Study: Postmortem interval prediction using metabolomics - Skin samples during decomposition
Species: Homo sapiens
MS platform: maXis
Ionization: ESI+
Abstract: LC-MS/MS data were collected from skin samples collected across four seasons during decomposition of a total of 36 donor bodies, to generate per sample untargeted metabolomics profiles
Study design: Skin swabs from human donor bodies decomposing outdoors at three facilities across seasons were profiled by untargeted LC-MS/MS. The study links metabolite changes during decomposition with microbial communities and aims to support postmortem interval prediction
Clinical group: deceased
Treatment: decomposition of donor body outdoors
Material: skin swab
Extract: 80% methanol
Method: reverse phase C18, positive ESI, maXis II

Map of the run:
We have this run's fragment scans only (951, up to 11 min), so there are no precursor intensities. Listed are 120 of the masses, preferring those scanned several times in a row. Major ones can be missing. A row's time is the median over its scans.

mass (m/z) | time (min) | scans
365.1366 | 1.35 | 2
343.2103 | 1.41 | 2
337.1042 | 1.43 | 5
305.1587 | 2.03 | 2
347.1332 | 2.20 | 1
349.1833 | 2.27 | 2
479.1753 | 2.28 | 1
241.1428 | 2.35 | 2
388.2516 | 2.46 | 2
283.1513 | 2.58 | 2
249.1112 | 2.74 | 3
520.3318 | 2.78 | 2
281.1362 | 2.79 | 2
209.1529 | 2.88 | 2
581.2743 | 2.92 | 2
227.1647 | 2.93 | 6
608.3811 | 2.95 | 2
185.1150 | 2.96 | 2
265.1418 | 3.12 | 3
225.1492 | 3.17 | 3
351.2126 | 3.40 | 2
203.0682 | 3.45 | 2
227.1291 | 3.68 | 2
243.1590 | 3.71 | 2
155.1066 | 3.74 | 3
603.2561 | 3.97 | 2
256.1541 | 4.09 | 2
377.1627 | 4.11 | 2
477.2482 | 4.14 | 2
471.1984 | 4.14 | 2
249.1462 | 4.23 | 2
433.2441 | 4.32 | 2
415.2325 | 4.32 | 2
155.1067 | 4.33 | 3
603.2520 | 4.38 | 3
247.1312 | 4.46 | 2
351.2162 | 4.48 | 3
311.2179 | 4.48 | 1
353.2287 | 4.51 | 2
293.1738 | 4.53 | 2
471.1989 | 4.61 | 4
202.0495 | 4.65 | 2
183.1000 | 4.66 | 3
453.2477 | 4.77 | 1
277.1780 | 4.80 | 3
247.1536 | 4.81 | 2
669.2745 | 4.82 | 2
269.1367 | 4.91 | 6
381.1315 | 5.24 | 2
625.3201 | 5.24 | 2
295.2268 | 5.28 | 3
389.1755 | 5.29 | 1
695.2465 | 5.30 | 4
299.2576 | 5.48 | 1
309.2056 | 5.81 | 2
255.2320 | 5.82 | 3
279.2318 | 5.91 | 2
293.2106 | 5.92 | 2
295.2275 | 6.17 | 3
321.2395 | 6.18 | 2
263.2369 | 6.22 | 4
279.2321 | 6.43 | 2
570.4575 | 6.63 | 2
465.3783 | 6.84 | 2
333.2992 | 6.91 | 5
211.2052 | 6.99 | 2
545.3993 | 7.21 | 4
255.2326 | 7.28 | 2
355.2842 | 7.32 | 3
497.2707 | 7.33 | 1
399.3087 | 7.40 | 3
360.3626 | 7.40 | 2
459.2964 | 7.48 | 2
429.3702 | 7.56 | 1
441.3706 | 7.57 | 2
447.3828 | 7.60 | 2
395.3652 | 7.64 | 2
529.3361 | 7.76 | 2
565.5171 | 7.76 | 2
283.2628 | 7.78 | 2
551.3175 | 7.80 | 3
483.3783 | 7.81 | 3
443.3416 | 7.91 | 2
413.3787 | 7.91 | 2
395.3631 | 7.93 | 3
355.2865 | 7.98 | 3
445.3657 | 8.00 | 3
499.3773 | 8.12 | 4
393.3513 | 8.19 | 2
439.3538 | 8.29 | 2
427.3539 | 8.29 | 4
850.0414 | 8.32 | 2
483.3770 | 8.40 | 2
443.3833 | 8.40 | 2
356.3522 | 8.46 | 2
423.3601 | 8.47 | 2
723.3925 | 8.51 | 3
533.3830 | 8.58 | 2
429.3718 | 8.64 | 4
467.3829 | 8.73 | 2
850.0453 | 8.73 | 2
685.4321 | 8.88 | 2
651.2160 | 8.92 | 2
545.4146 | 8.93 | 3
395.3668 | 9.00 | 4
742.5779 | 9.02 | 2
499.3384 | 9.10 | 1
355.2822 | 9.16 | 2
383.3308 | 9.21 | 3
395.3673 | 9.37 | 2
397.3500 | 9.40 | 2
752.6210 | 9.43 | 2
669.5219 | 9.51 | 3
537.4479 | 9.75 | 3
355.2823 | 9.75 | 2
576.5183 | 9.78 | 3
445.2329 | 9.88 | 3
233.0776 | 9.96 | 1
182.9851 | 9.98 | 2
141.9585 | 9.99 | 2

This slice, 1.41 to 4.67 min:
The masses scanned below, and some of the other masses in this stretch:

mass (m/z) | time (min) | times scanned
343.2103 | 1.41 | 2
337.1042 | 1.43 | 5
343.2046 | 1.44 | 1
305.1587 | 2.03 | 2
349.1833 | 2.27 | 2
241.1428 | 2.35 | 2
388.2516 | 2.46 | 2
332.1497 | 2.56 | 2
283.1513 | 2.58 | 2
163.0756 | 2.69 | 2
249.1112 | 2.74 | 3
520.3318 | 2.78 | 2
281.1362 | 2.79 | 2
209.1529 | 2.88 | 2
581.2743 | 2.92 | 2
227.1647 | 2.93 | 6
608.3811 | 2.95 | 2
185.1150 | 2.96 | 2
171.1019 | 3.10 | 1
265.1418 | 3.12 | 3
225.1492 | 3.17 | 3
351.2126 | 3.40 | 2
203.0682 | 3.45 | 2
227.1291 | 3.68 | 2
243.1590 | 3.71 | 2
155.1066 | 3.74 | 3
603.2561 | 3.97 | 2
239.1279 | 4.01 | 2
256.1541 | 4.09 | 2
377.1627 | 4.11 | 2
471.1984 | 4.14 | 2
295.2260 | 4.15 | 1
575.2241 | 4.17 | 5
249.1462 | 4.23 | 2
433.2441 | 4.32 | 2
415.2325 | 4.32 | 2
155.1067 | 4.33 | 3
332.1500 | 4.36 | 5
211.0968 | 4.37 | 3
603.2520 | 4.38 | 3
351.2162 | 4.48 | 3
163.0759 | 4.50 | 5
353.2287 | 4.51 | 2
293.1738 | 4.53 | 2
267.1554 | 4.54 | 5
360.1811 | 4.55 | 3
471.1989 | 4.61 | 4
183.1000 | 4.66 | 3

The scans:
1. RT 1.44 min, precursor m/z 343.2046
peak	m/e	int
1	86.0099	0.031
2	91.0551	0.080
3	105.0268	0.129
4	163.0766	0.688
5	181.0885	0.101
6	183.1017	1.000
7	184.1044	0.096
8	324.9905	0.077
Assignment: The ion is C16H32NaO6+. (p = 0.97).
Assigned peaks:
- 91.0551 C7H7+
- 163.0766 C10H11O2+
- 183.1017 C10H15O3+
Candidates for C8H16O3 [2M+Na]+, with the chance of each:
- Ethyl 3-hydroxyhexanoate, CCCC(O)CC(=O)OCC, p=0.20
- not listed, p=0.80

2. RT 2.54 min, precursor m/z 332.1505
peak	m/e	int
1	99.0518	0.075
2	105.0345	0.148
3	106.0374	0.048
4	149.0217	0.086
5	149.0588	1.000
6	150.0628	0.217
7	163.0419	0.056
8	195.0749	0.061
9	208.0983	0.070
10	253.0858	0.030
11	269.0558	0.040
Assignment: C18H18O5, seen as [M+NH4]+; assigned to Diethylene glycol dibenzoate, O=C(OCCOCCOC(=O)c1ccccc1)c1ccccc1. (p = 0.94). Class: Benzene and substituted derivatives.
Assigned peaks:
- 105.0345 C7H5O+ benzoyl
- 149.0217 C8H5O3+
- 149.0588 C9H9O2+ (piece *CCOC(=O)c1ccccc1)
- 208.0983 C11H14NO3+
Candidates for C18H18O5 [M+NH4]+, with the chance of each:
- Diethylene glycol dibenzoate, O=C(OCCOCCOC(=O)c1ccccc1)c1ccccc1, p=0.94
- not listed, p=0.06

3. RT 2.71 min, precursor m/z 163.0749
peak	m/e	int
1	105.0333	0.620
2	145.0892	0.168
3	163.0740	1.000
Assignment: The ion is C10H11O2+. (p = 1.00).
Assigned peaks:
- 105.0333 C7H5O+ loss of C3H6O
- 163.0740 C10H11O2+ (precursor)
Candidates, with the chance of each:
- Benzoylacetone, CC(=O)CC(=O)c1ccccc1 as [M+H]+, p=0.16
- Allyl benzoate, C=CCOC(=O)c1ccccc1 as [M+H]+, p=0.13
- 3-hydroxypropyl benzoate, O=C(OCCCO)c1ccccc1 as [M+H-H2O]+, p=0.05
- not listed, p=0.66

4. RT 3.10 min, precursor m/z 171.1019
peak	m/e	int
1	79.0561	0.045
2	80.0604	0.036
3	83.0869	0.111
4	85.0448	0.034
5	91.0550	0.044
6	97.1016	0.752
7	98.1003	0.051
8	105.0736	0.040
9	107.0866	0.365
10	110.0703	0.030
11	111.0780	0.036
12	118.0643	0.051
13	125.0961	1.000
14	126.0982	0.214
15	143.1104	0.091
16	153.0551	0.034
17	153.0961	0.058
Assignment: The ion is C9H15O3+. (p = 0.98).
Assigned peaks:
- 83.0869 C6H11+ loss of C3H4O3
- 91.0550 C7H7+
- 97.1016 C7H13+ loss of C2H2O3
- 107.0866 C8H11+ loss of CH2O2 + H2O
- 125.0961 C8H13O+ loss of CH2O2
Candidates for C9H14O3 [M+H]+, with the chance of each:
- 3-butyl-3-methyloxolane-2,5-dione, CCCCC1(C)CC(=O)OC1=O, p=0.05
- 3,3,4,4-tetramethyloxane-2,6-dione, CC1(C)CC(=O)OC(=O)C1(C)C, p=0.05
- 3-methyl-3-propyloxane-2,6-dione, CCCC1(C)CCC(=O)OC1=O, p=0.03
- not listed, p=0.87

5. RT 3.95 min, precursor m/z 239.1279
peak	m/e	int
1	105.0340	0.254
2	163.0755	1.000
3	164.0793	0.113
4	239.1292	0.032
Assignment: C13H19O4+; most likely C13H18O4 as [M+H]+. No structure assigned. (p = 1.00). Class: Benzene and substituted derivatives.
Assigned peaks:
- 105.0340 C7H5O+
- 163.0755 C10H11O2+ loss of C3H8O2
- 239.1292 C13H19O4+ (precursor)

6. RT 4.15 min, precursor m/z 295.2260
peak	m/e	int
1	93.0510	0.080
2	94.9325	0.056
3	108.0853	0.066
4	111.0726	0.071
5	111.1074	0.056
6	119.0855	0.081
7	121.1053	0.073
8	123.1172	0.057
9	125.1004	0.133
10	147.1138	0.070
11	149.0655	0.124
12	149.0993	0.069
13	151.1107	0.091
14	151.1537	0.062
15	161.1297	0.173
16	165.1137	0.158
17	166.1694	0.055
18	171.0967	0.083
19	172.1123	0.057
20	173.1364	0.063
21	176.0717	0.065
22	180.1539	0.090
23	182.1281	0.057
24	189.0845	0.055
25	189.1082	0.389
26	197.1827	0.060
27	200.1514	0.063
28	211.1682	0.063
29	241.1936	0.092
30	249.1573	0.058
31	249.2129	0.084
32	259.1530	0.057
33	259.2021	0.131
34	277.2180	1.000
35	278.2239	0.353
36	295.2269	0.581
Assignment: The ion is C18H31O3+. (p = 0.97).
Assigned peaks:
- 119.0855 C9H11+
- 123.1172 C9H15+
- 151.1107 C10H15O+
- 211.1682 C13H23O2+ loss of C5H8O
- 241.1936 C18H25+ loss of 3 H2O
- 277.2180 C18H29O2+ loss of H2O
- 295.2269 C18H31O3+ (precursor)

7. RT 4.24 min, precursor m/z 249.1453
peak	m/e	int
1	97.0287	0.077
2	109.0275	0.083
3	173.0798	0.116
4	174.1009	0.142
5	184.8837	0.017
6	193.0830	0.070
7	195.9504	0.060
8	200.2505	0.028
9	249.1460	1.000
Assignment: The ion is C13H22NaO3+. Another ion of the same compound would help confirm this. (p = 0.91).
Assigned peaks:
- 97.0287 C5H5O2+
- 193.0830 C9H14NaO3+ loss of C4H8
- 249.1460 C13H22NaO3+ (precursor)

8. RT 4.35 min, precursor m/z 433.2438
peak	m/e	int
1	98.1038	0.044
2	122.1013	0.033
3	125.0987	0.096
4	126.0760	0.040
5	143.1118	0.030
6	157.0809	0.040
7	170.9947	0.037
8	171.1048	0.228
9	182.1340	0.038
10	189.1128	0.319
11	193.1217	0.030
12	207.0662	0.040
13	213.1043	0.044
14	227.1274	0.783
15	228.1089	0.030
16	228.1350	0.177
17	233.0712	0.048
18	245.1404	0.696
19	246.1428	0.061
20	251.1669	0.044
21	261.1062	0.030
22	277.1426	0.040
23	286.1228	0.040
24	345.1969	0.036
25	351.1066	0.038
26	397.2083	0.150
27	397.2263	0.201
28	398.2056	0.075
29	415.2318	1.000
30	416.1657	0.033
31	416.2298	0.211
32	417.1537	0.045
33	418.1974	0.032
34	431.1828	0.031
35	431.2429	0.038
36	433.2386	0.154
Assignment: Tentative composition C21H37O9+.
Assigned peaks:
- 189.1128 C9H17O4+
- 207.0662 C11H11O4+
- 227.1274 C12H19O4+
- 245.1404 C12H21O5+
- 251.1669 C15H23O3+
- 397.2263 C21H33O7+ loss of 2 H2O
- 415.2318 C21H35O8+ loss of H2O
- 433.2386 C21H37O9+ (precursor)

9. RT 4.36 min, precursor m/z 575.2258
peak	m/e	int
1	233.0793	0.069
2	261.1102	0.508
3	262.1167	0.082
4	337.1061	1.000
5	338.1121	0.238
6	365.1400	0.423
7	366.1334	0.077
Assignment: C31H36NaO9+; most likely C31H36O9 as [M+Na]+. No structure assigned. (p = 0.77)

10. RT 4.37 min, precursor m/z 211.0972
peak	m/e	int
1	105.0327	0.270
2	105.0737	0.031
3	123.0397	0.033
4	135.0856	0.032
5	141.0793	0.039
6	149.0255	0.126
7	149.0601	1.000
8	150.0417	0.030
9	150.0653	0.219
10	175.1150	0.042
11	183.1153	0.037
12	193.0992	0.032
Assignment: Likely 2-(2-Hydroxyethoxy)ethyl benzoate, O=C(OCCOCCO)c1ccccc1 (C11H14O4, [M+H]+). This scan alone may not settle the call. (p = 0.77).
Assigned peaks:
- 105.0327 C7H5O+ benzoyl
- 149.0601 C9H9O2+ (piece *CCOC(=O)c1ccccc1)
Candidates for C11H14O4 [M+H]+, with the chance of each:
- 2-(2-Hydroxyethoxy)ethyl benzoate, O=C(OCCOCCO)c1ccccc1, p=0.77
- not listed, p=0.23

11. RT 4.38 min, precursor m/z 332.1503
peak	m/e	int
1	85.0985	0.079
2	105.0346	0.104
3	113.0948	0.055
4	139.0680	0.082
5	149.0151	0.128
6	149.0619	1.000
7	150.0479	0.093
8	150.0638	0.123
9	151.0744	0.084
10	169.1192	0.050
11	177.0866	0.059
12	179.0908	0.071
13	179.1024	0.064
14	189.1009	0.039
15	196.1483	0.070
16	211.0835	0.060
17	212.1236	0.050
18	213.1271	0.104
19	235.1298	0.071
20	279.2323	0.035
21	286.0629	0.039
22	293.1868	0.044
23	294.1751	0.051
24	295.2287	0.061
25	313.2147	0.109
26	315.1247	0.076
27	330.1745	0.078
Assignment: Tentative composition C18H22NO5+. This scan alone may not settle the call. Some main peaks are unassigned, so the spectrum may be mixed.

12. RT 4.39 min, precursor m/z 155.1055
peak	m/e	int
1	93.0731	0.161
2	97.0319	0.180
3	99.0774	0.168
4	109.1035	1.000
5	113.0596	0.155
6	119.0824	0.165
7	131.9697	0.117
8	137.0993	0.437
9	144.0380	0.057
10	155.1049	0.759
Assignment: The ion is C9H15O2+. This scan alone may not settle the call.

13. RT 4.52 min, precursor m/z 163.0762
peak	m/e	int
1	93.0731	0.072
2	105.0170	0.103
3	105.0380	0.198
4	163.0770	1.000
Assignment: The ion is C10H11O2+. This scan alone may not settle the call.

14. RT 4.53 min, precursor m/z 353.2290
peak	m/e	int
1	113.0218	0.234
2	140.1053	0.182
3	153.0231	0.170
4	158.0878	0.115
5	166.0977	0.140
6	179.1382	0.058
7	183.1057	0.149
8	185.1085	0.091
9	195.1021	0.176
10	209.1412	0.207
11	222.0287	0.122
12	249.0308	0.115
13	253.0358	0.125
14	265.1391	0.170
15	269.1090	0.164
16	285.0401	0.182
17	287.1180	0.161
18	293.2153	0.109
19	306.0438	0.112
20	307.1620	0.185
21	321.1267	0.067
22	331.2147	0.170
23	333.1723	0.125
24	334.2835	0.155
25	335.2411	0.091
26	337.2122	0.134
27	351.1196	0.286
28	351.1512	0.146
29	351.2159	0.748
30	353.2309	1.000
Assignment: Tentative composition C20H33O5+. This scan alone may not settle the call. Some main peaks are unassigned, so the spectrum may be mixed.

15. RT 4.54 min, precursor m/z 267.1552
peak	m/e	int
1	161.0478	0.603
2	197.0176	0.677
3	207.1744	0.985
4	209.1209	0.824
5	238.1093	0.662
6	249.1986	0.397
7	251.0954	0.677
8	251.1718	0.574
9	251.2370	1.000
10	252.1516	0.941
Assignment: Tentative composition C15H23O4+. This scan alone may not settle the call.

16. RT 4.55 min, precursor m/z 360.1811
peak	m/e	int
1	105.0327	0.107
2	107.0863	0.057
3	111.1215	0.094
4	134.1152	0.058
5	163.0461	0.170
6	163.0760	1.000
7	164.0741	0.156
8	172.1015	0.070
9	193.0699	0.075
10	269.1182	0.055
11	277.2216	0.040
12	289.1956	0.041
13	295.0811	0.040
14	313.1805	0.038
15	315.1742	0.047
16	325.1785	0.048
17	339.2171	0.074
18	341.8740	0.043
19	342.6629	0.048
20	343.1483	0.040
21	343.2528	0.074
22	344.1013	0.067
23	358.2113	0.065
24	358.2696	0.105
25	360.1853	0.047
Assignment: Tentative composition C20H26NO5+. This scan alone may not settle the call. (p = 0.83).
Assigned peaks:
- 105.0327 C7H5O+
- 107.0863 C8H11+
- 163.0760 C10H11O2+
- 269.1182 C17H17O3+ loss of C3H9NO2

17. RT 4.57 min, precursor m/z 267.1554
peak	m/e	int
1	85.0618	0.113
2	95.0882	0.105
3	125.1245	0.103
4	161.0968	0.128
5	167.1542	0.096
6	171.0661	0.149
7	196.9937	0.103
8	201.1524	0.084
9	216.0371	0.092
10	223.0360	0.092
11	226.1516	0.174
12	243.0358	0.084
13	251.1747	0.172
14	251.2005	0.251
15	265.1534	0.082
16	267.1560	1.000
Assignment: Tentative composition C15H23O4+. This scan alone may not settle the call.

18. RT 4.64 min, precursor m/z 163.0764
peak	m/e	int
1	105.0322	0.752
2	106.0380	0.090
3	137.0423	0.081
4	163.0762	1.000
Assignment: Tentative composition C10H11O2+. This scan alone may not settle the call. (p = 0.84).
Assigned peaks:
- 105.0322 C7H5O+ loss of C3H6O
- 163.0762 C10H11O2+ (precursor)
Candidates for C10H10O2 [M+H]+, with the chance of each:
- Benzoylacetone, CC(=O)CC(=O)c1ccccc1, p=0.36
- Allyl benzoate, C=CCOC(=O)c1ccccc1, p=0.10
- not listed, p=0.54

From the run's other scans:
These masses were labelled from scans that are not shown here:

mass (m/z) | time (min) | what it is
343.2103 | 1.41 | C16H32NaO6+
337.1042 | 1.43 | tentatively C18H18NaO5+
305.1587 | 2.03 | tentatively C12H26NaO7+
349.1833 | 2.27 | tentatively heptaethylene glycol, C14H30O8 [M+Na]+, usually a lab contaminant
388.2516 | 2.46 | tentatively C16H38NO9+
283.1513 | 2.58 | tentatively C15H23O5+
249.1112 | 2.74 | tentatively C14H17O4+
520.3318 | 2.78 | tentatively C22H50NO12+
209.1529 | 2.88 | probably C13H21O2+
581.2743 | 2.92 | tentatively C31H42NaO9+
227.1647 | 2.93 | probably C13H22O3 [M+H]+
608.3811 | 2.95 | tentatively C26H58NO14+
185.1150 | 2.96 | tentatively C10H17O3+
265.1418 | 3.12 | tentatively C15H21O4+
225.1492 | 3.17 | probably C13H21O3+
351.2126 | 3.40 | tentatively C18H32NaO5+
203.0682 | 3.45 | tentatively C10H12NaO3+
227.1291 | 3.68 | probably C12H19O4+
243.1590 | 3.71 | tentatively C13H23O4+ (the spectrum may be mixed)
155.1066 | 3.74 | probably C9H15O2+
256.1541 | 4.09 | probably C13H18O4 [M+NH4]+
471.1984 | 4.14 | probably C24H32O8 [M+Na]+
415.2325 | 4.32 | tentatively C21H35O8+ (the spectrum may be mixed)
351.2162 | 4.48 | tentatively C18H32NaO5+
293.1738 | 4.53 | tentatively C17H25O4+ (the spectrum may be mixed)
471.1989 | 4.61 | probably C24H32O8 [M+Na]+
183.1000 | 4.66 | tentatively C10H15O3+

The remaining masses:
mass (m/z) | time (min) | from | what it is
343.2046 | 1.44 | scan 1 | C16H32NaO6+
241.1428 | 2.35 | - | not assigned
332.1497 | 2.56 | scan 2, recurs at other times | Diethylene glycol dibenzoate, C18H18O5 [M+NH4]+, usually a lab contaminant (perhaps background, or a peak's tail)
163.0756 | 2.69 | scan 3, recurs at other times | C10H11O2+ (perhaps background, or a peak's tail)
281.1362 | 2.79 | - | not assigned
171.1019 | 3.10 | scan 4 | C9H15O3+
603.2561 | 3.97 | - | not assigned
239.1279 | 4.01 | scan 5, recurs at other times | probably C13H18O4 [M+H]+ (perhaps background, or a peak's tail)
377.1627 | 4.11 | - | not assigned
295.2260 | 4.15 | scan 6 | C18H31O3+
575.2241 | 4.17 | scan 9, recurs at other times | probably C31H36O9 [M+Na]+ (perhaps background, or a peak's tail)
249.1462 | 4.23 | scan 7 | probably C13H22NaO3+
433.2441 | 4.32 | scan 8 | tentatively C21H37O9+
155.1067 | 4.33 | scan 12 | probably C9H15O2+
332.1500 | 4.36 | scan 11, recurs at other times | tentatively C18H22NO5+ (the spectrum may be mixed) (perhaps background, or a peak's tail)
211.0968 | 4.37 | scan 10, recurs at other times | likely 2-(2-Hydroxyethoxy)ethyl benzoate, C11H14O4 [M+H]+, usually a lab contaminant (perhaps background, or a peak's tail)
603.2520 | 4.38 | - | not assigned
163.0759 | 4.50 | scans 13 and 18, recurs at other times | probably C10H11O2+ (perhaps background, or a peak's tail)
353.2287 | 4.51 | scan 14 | tentatively C20H33O5+ (the spectrum may be mixed)
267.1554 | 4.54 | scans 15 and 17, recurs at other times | tentatively C15H23O4+ (perhaps background, or a peak's tail)
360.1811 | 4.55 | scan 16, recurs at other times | tentatively C20H26NO5+ (perhaps background, or a peak's tail)